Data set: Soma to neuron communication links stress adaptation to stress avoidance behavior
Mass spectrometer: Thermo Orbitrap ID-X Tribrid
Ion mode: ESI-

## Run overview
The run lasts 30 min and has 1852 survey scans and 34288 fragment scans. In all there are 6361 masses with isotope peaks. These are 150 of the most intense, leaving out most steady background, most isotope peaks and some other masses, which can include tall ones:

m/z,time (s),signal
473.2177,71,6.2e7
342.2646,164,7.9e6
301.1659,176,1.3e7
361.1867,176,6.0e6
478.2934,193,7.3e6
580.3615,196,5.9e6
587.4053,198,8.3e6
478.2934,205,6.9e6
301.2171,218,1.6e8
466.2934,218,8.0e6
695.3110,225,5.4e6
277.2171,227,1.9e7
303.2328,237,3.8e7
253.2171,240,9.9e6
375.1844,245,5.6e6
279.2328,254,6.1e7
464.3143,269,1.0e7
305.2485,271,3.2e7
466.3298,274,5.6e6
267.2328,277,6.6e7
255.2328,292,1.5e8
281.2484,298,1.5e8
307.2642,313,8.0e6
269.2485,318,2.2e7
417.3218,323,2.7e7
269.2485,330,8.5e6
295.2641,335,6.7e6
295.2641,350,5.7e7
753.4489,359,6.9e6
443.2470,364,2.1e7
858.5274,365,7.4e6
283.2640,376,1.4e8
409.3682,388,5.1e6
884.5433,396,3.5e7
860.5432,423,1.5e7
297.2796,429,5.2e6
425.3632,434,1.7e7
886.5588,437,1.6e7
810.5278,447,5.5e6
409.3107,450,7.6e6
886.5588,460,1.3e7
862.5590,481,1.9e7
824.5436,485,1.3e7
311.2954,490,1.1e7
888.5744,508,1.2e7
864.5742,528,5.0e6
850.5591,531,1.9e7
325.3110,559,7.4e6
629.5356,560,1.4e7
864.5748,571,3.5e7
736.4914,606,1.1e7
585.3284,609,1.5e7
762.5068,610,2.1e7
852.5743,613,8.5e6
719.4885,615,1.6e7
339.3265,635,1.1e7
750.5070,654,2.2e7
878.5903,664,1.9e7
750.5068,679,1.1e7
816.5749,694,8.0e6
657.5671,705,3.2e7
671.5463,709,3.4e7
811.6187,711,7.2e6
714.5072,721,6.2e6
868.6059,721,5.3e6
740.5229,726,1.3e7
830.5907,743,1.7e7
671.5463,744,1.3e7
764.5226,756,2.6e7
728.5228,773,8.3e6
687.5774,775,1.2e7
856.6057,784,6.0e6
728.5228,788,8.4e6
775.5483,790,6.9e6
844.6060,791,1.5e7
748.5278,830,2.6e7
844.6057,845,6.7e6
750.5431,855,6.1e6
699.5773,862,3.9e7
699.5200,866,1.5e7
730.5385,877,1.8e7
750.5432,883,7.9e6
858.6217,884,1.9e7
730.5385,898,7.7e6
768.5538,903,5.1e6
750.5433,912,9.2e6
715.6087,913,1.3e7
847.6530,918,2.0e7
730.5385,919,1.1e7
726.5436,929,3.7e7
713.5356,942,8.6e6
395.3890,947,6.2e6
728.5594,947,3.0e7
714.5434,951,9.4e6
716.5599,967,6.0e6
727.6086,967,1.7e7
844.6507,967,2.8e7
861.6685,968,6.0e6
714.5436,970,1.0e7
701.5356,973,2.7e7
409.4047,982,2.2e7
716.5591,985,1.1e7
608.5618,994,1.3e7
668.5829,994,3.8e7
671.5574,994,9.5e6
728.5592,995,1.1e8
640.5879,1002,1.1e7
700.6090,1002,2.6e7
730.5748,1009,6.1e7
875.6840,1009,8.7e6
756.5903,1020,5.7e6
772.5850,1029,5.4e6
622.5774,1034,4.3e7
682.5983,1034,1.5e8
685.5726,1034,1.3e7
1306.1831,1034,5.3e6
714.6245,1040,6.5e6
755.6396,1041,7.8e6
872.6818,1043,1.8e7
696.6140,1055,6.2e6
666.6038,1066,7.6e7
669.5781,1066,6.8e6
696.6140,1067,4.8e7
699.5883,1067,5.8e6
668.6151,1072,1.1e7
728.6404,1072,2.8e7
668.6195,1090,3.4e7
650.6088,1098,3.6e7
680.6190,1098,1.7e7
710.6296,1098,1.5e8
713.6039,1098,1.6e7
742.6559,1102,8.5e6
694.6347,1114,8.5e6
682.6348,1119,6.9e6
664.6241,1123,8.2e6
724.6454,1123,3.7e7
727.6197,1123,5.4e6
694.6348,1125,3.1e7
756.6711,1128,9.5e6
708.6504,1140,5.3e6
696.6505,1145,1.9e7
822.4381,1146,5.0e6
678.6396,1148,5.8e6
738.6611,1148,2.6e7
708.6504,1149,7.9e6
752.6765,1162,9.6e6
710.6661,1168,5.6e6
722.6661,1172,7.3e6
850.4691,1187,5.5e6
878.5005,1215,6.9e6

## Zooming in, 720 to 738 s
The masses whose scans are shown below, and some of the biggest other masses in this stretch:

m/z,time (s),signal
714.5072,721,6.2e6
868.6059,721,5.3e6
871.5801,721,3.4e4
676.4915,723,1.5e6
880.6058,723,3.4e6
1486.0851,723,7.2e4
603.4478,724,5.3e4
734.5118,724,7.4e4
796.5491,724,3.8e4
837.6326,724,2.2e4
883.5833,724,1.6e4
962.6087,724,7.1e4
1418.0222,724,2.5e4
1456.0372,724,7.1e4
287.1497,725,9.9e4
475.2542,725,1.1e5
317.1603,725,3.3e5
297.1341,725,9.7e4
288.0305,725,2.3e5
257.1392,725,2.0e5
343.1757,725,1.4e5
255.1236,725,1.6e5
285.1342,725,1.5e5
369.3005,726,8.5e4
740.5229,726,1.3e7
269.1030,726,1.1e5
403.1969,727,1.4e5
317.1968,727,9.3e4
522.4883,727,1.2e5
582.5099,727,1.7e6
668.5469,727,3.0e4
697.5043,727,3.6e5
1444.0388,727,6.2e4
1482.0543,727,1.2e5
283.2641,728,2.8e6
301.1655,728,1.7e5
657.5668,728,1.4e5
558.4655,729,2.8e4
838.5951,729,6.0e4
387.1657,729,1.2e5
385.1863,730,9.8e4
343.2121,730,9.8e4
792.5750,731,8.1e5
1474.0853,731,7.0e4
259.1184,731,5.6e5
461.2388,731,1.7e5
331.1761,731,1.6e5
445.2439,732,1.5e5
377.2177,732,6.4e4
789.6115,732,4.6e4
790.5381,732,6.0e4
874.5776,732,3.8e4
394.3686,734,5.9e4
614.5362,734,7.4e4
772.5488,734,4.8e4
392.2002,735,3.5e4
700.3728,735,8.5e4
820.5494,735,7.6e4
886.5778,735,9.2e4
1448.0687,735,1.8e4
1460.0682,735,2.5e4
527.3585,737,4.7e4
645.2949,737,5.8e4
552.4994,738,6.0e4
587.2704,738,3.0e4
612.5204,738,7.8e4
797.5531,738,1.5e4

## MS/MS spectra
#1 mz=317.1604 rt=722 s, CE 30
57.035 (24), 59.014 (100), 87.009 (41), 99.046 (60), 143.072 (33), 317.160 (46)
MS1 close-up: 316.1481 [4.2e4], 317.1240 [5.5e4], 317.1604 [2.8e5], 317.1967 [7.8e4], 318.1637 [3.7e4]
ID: The ion is C15H25O7-.
Peaks: 57.035 C3H5O-; 59.014 C2H3O2-; 87.009 C3H3O3-; 99.046 C5H7O2-; 143.072 C7H11O3-; 317.160 C15H25O7- precursor

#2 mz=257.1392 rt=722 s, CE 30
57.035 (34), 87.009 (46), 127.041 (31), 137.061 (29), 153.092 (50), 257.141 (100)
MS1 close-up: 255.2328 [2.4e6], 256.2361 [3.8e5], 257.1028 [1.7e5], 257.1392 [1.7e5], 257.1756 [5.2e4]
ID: The ion is C13H21O5-.
Peaks: 57.035 C3H5O-; 87.009 C3H3O3-; 127.041 C6H7O3-; 137.061 C8H9O2-; 153.092 C9H13O2-; 257.141 C13H21O5- precursor

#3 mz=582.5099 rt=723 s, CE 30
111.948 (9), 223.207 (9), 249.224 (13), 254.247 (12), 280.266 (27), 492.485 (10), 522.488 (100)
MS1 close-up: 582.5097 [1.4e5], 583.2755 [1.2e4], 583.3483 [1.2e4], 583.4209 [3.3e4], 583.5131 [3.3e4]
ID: Likely the lipid Cer 33:1;O2 (C33H65NO3, [M+CH3COO]-). A better scan would help confirm this.
Peaks: 223.207 C15H27O-; 522.488 C33H64NO3- loss of C2H4O2

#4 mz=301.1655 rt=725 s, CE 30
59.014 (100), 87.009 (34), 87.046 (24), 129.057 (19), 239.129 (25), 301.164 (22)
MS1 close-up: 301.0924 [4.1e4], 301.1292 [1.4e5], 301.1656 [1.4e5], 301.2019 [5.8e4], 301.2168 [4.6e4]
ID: The ion is C15H25O6-.
Peaks: 59.014 C2H3O2-; 87.009 C3H3O3-; 87.046 C4H7O2-; 239.129 C13H19O4- loss of C2H6O2; 301.164 C15H25O6- precursor

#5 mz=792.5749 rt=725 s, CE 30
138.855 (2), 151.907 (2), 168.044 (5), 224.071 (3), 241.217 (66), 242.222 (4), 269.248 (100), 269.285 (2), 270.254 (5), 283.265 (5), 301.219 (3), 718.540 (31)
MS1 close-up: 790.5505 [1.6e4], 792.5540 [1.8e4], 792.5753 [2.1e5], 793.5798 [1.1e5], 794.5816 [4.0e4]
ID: PC 15:0_17:0, C40H80NO8P, [M+CH3COO]-; phosphatidylcholine by its class-specific fragments. Branching and the place of the chain on the backbone are not determined.
Peaks: 168.044 C4H11NO4P-; 241.217 C15H29O2-; 269.248 C17H33O2-; 283.265 C18H35O2-; 718.540 C39H77NO8P- loss of C3H6O2

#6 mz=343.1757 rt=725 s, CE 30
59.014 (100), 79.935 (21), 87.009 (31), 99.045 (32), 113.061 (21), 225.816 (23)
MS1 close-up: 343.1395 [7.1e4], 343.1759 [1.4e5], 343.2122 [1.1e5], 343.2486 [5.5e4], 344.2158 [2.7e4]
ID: The ion is C17H27O7-.
Peaks: 59.014 C2H3O2-; 87.009 C3H3O3-; 99.045 C5H7O2-; 113.061 C6H9O2-

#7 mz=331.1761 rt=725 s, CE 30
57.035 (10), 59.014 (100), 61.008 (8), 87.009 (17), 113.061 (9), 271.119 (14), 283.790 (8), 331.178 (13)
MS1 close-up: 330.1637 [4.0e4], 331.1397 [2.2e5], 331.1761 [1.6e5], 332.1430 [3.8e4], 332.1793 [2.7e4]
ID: The ion is C16H27O7-.
Peaks: 57.035 C3H5O-; 59.014 C2H3O2-; 87.009 C3H3O3-; 113.061 C6H9O2-; 271.119 C13H19O6- loss of C3H8O; 331.178 C16H27O7- precursor

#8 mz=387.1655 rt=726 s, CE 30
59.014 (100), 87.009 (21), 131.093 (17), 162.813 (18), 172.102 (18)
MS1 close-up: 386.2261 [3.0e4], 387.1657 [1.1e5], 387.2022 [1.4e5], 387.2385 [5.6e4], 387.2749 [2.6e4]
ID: The ion is C18H27O9-.
Peaks: 59.014 C2H3O2-; 87.009 C3H3O3-

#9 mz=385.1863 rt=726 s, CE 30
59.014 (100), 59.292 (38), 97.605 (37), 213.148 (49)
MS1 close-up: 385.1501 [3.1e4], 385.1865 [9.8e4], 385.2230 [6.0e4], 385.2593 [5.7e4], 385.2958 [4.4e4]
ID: The ion is C19H29O8-. A better scan would help confirm this. The spectrum may be mixed.

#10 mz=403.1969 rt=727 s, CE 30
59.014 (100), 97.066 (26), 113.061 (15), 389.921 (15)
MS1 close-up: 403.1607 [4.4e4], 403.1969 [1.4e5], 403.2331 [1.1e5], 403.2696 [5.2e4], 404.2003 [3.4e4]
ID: The ion is C19H31O9-.
Peaks: 59.014 C2H3O2-; 97.066 C6H9O-; 113.061 C6H9O2-

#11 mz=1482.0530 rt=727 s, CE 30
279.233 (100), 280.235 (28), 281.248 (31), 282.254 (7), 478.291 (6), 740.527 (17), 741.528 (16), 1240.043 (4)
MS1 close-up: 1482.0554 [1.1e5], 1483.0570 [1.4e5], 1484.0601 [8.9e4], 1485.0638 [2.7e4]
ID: Likely the lipid PE 36:3 (C41H76NO8P, [2M-H]-). This ion alone may not settle the call.
Peaks: 279.233 C18H31O2-; 281.248 C18H33O2-

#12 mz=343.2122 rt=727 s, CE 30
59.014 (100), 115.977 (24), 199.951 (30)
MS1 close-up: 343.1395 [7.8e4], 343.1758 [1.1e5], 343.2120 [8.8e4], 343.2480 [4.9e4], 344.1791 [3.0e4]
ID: The ion is C18H31O6-.
Peaks: 59.014 C2H3O2-

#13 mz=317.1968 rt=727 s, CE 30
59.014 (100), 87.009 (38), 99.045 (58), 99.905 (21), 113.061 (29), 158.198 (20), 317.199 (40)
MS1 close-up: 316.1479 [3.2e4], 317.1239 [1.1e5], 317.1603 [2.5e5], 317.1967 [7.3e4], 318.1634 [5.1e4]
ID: The ion is C16H29O6-.
Peaks: 59.014 C2H3O2-; 87.009 C3H3O3-; 99.045 C5H7O2-; 113.061 C6H9O2-; 317.199 C16H29O6- precursor

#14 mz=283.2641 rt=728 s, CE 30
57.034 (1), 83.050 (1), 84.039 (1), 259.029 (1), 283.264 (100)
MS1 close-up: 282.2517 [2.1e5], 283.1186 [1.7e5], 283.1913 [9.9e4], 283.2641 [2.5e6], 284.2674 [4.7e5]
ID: The ion is C18H35O2-. Possibly formed in the source.
Peaks: 57.034 C3H5O-; 83.050 C5H7O-; 283.264 C18H35O2- precursor

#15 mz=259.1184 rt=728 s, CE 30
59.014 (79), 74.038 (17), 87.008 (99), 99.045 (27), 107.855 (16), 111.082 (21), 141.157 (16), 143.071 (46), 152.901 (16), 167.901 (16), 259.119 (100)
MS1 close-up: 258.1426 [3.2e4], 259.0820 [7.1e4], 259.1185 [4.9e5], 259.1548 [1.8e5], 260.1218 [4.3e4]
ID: The ion is C12H19O6-.
Peaks: 59.014 C2H3O2-; 87.008 C3H3O3-; 99.045 C5H7O2-; 111.082 C7H11O-; 143.071 C7H11O3-; 259.119 C12H19O6- precursor

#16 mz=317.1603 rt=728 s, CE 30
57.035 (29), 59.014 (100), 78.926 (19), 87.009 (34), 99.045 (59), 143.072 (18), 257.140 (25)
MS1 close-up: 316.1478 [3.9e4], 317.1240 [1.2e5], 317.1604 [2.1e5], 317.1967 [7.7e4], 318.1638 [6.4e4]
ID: The ion is C15H25O7-.
Peaks: 57.035 C3H5O-; 59.014 C2H3O2-; 87.009 C3H3O3-; 99.045 C5H7O2-; 143.072 C7H11O3-; 257.140 C13H21O5- loss of C2H4O2

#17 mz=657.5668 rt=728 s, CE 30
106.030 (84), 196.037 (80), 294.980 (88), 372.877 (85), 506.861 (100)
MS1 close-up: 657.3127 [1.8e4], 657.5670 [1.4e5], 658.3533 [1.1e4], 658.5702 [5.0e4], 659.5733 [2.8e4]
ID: Likely inorganic or metal-containing ion.

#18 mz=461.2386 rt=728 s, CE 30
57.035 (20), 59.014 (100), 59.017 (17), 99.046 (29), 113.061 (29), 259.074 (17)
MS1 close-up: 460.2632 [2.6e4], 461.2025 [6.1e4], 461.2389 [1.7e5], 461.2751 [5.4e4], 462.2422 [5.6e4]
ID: Best ion formula, uncertain: C22H37O10-.
Peaks: 57.035 C3H5O-; 59.014 C2H3O2-; 99.046 C5H7O2-; 113.061 C6H9O2-

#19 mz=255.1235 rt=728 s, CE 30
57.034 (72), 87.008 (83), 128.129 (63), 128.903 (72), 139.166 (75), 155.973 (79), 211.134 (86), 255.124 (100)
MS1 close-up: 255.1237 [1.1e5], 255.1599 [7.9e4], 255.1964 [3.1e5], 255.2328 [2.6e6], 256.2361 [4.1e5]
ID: The ion is C13H19O5-. A better scan would help confirm this. The spectrum may be mixed.

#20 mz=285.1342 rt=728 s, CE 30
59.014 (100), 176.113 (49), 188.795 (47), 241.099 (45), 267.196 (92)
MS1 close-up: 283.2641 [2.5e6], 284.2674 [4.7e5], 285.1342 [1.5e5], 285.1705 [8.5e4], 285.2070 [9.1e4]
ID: Best ion formula, uncertain: C14H21O6-. A better scan would help confirm this. The spectrum may be mixed.

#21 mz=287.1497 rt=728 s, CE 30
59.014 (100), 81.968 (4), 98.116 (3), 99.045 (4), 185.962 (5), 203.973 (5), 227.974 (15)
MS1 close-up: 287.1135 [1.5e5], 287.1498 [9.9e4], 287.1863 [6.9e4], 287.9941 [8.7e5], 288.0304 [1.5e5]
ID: Best ion formula, uncertain: C14H23O6-. The spectrum may be mixed.
Peaks: 59.014 C2H3O2-; 99.045 C5H7O2-

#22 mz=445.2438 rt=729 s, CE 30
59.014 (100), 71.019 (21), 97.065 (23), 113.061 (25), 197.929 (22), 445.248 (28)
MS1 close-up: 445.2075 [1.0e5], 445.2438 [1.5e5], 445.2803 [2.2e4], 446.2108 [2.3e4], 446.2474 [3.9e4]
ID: Best ion formula, uncertain: C22H37O9-. A better scan would help confirm this.
Peaks: 59.014 C2H3O2-; 97.065 C6H9O-; 113.061 C6H9O2-; 445.248 C22H37O9- precursor

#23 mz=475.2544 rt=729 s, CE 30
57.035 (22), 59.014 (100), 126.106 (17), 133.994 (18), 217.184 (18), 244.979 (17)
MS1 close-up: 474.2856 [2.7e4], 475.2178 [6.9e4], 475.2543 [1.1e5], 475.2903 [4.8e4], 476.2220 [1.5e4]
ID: The ion is C23H39O10-. A better scan would help confirm this. The spectrum may be mixed.
Peaks: 57.035 C3H5O-; 59.014 C2H3O2-

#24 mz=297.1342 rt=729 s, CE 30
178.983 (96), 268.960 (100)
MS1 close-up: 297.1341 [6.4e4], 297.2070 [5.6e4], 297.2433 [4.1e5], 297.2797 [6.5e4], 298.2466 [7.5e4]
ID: Best ion formula, uncertain: C15H21O6-. A better scan would help confirm this. The spectrum may be mixed.

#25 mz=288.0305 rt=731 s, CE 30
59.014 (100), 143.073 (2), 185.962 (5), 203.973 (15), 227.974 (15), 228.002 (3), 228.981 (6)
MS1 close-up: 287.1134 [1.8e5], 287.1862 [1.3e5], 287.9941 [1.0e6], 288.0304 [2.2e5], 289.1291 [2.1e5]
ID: Tentative formulas, best first: C11H12Cl2N3O2- 0.22. The spectrum may be mixed.

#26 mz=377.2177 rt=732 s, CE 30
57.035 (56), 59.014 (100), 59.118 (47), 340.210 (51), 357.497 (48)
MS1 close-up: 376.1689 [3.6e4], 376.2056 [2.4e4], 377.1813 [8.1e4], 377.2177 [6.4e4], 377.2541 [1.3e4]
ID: Best ion formula, uncertain: C18H33O8-. The spectrum may be mixed.
Peaks: 57.035 C3H5O-; 59.014 C2H3O2-

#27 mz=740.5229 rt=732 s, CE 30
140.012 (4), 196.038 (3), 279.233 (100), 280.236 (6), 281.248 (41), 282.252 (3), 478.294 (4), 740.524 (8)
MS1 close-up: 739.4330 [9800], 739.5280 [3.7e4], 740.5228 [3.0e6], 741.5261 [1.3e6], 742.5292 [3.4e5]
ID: Comes out with scan 11, and together they fit one molecule, C41H76NO8P, as [2M-H]- there and [M-H]- here. PE 18:1_18:2, C41H76NO8P, [M-H]-; phosphatidylethanolamine by its class-specific fragments. Chain lengths come from the fragments; sn-positions and double-bond positions are open.
Peaks: 279.233 C18H31O2-; 281.248 C18H33O2-; 478.294 C23H45NO7P-; 740.524 C41H75NO8P- precursor

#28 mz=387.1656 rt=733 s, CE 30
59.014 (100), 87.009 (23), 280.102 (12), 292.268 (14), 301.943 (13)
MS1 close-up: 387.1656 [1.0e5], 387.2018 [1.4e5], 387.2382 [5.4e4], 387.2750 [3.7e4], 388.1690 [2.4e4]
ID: Best ion formula, uncertain: C18H27O9-. The spectrum may be mixed.
Peaks: 59.014 C2H3O2-; 87.009 C3H3O3-

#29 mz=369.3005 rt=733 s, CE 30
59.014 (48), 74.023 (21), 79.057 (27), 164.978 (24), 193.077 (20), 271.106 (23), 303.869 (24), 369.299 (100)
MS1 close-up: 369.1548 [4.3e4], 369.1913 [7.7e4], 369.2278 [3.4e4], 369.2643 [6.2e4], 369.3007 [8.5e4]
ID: Best ion formula, uncertain: C22H41O4-. The spectrum may be mixed.

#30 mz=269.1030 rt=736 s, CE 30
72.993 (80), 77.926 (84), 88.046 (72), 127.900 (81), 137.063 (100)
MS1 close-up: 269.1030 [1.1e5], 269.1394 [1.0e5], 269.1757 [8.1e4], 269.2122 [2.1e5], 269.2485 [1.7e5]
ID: Best ion formula, uncertain: C13H17O6-. A better scan would help confirm this. The spectrum may be mixed.

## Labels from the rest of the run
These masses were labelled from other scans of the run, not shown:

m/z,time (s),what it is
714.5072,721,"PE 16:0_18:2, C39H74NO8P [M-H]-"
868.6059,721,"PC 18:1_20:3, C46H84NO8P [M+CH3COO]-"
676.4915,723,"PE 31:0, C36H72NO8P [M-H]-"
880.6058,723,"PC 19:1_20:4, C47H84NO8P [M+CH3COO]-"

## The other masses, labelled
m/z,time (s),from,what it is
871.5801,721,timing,probably [M+NO3]- of the molecule that gives 868.6059 (PC 18:1_20:3)
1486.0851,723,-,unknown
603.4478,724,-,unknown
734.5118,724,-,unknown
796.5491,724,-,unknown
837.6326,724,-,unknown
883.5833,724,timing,probably [M+NO3]- of the molecule that gives 880.6058 (PC 19:1_20:4)
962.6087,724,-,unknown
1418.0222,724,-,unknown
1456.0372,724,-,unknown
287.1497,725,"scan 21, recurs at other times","tentatively C14H23O6- (the spectrum may be mixed) (perhaps background, or a peak's tail)"
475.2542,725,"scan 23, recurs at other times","probably C23H39O10- (the spectrum may be mixed) (perhaps background, or a peak's tail)"
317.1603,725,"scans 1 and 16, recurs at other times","C15H25O7- (perhaps background, or a peak's tail)"
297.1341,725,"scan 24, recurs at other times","tentatively C15H21O6- (the spectrum may be mixed) (perhaps background, or a peak's tail)"
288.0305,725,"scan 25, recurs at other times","unknown (perhaps background, or a peak's tail)"
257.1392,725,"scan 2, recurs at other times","C13H21O5- (perhaps background, or a peak's tail)"
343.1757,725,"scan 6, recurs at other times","C17H27O7- (perhaps background, or a peak's tail)"
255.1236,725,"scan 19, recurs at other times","probably C13H19O5- (the spectrum may be mixed) (perhaps background, or a peak's tail)"
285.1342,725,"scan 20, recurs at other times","tentatively C14H21O6- (the spectrum may be mixed) (perhaps background, or a peak's tail)"
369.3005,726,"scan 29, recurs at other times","tentatively C22H41O4- (the spectrum may be mixed) (perhaps background, or a peak's tail)"
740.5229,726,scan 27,"PE 18:1_18:2, C41H76NO8P [M-H]-"
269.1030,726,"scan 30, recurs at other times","tentatively C13H17O6- (the spectrum may be mixed) (perhaps background, or a peak's tail)"
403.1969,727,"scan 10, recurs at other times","C19H31O9- (perhaps background, or a peak's tail)"
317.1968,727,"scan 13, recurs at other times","C16H29O6- (perhaps background, or a peak's tail)"
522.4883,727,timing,probably [M-H]- of the molecule that gives 582.5099 (likely Cer 33:1;O2)
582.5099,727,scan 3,"likely Cer 33:1;O2, C33H65NO3 [M+CH3COO]-"
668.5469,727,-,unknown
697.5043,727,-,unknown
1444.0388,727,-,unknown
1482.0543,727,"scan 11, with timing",probably [2M-H]- of the molecule that gives 740.5229 (PE 18:1_18:2)
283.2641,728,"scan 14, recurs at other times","C18H35O2- (perhaps background, or a peak's tail)"
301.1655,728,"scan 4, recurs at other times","C15H25O6- (perhaps background, or a peak's tail)"
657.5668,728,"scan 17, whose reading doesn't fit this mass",unknown
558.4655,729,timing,probably [M+Cl]- of the molecule that gives 582.5099 (likely Cer 33:1;O2)
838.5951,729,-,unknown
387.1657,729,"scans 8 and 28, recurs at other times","C18H27O9- (perhaps background, or a peak's tail)"
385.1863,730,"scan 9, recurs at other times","probably C19H29O8- (the spectrum may be mixed) (perhaps background, or a peak's tail)"
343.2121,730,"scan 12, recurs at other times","C18H31O6- (perhaps background, or a peak's tail)"
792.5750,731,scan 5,"PC 15:0_17:0, C40H80NO8P [M+CH3COO]-"
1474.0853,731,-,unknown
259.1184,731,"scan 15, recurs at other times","C12H19O6- (perhaps background, or a peak's tail)"
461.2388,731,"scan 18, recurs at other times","tentatively C22H37O10- (perhaps background, or a peak's tail)"
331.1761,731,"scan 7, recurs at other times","C16H27O7- (perhaps background, or a peak's tail)"
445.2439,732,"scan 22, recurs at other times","tentatively C22H37O9- (perhaps background, or a peak's tail)"
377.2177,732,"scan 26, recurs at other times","tentatively C18H33O8- (the spectrum may be mixed) (perhaps background, or a peak's tail)"
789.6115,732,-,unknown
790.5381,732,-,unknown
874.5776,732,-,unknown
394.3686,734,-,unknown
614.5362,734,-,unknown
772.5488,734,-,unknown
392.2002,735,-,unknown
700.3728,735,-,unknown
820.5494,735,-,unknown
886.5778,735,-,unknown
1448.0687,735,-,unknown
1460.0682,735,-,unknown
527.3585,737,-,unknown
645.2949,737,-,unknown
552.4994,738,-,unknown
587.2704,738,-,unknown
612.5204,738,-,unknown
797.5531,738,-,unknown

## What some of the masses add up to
- At 721 s, 2 masses probably come from one molecule, PC 18:1_20:3 (C46H84NO8P): 868.6059 [M+CH3COO]- and 871.5801 [M+NO3]-.
- At 723 s, 2 masses probably come from one molecule, PC 19:1_20:4 (C47H84NO8P): 880.6058 [M+CH3COO]- and 883.5833 [M+NO3]-.
- At 726 s, 2 masses probably come from one molecule, PE 18:1_18:2 (C41H76NO8P): 740.5229 [M-H]- and 1482.0543 [2M-H]-.
- At 727 s, 3 masses probably come from one molecule, likely Cer 33:1;O2 (C33H65NO3): 582.5099 [M+CH3COO]-, 522.4883 [M-H]- and 558.4655 [M+Cl]-.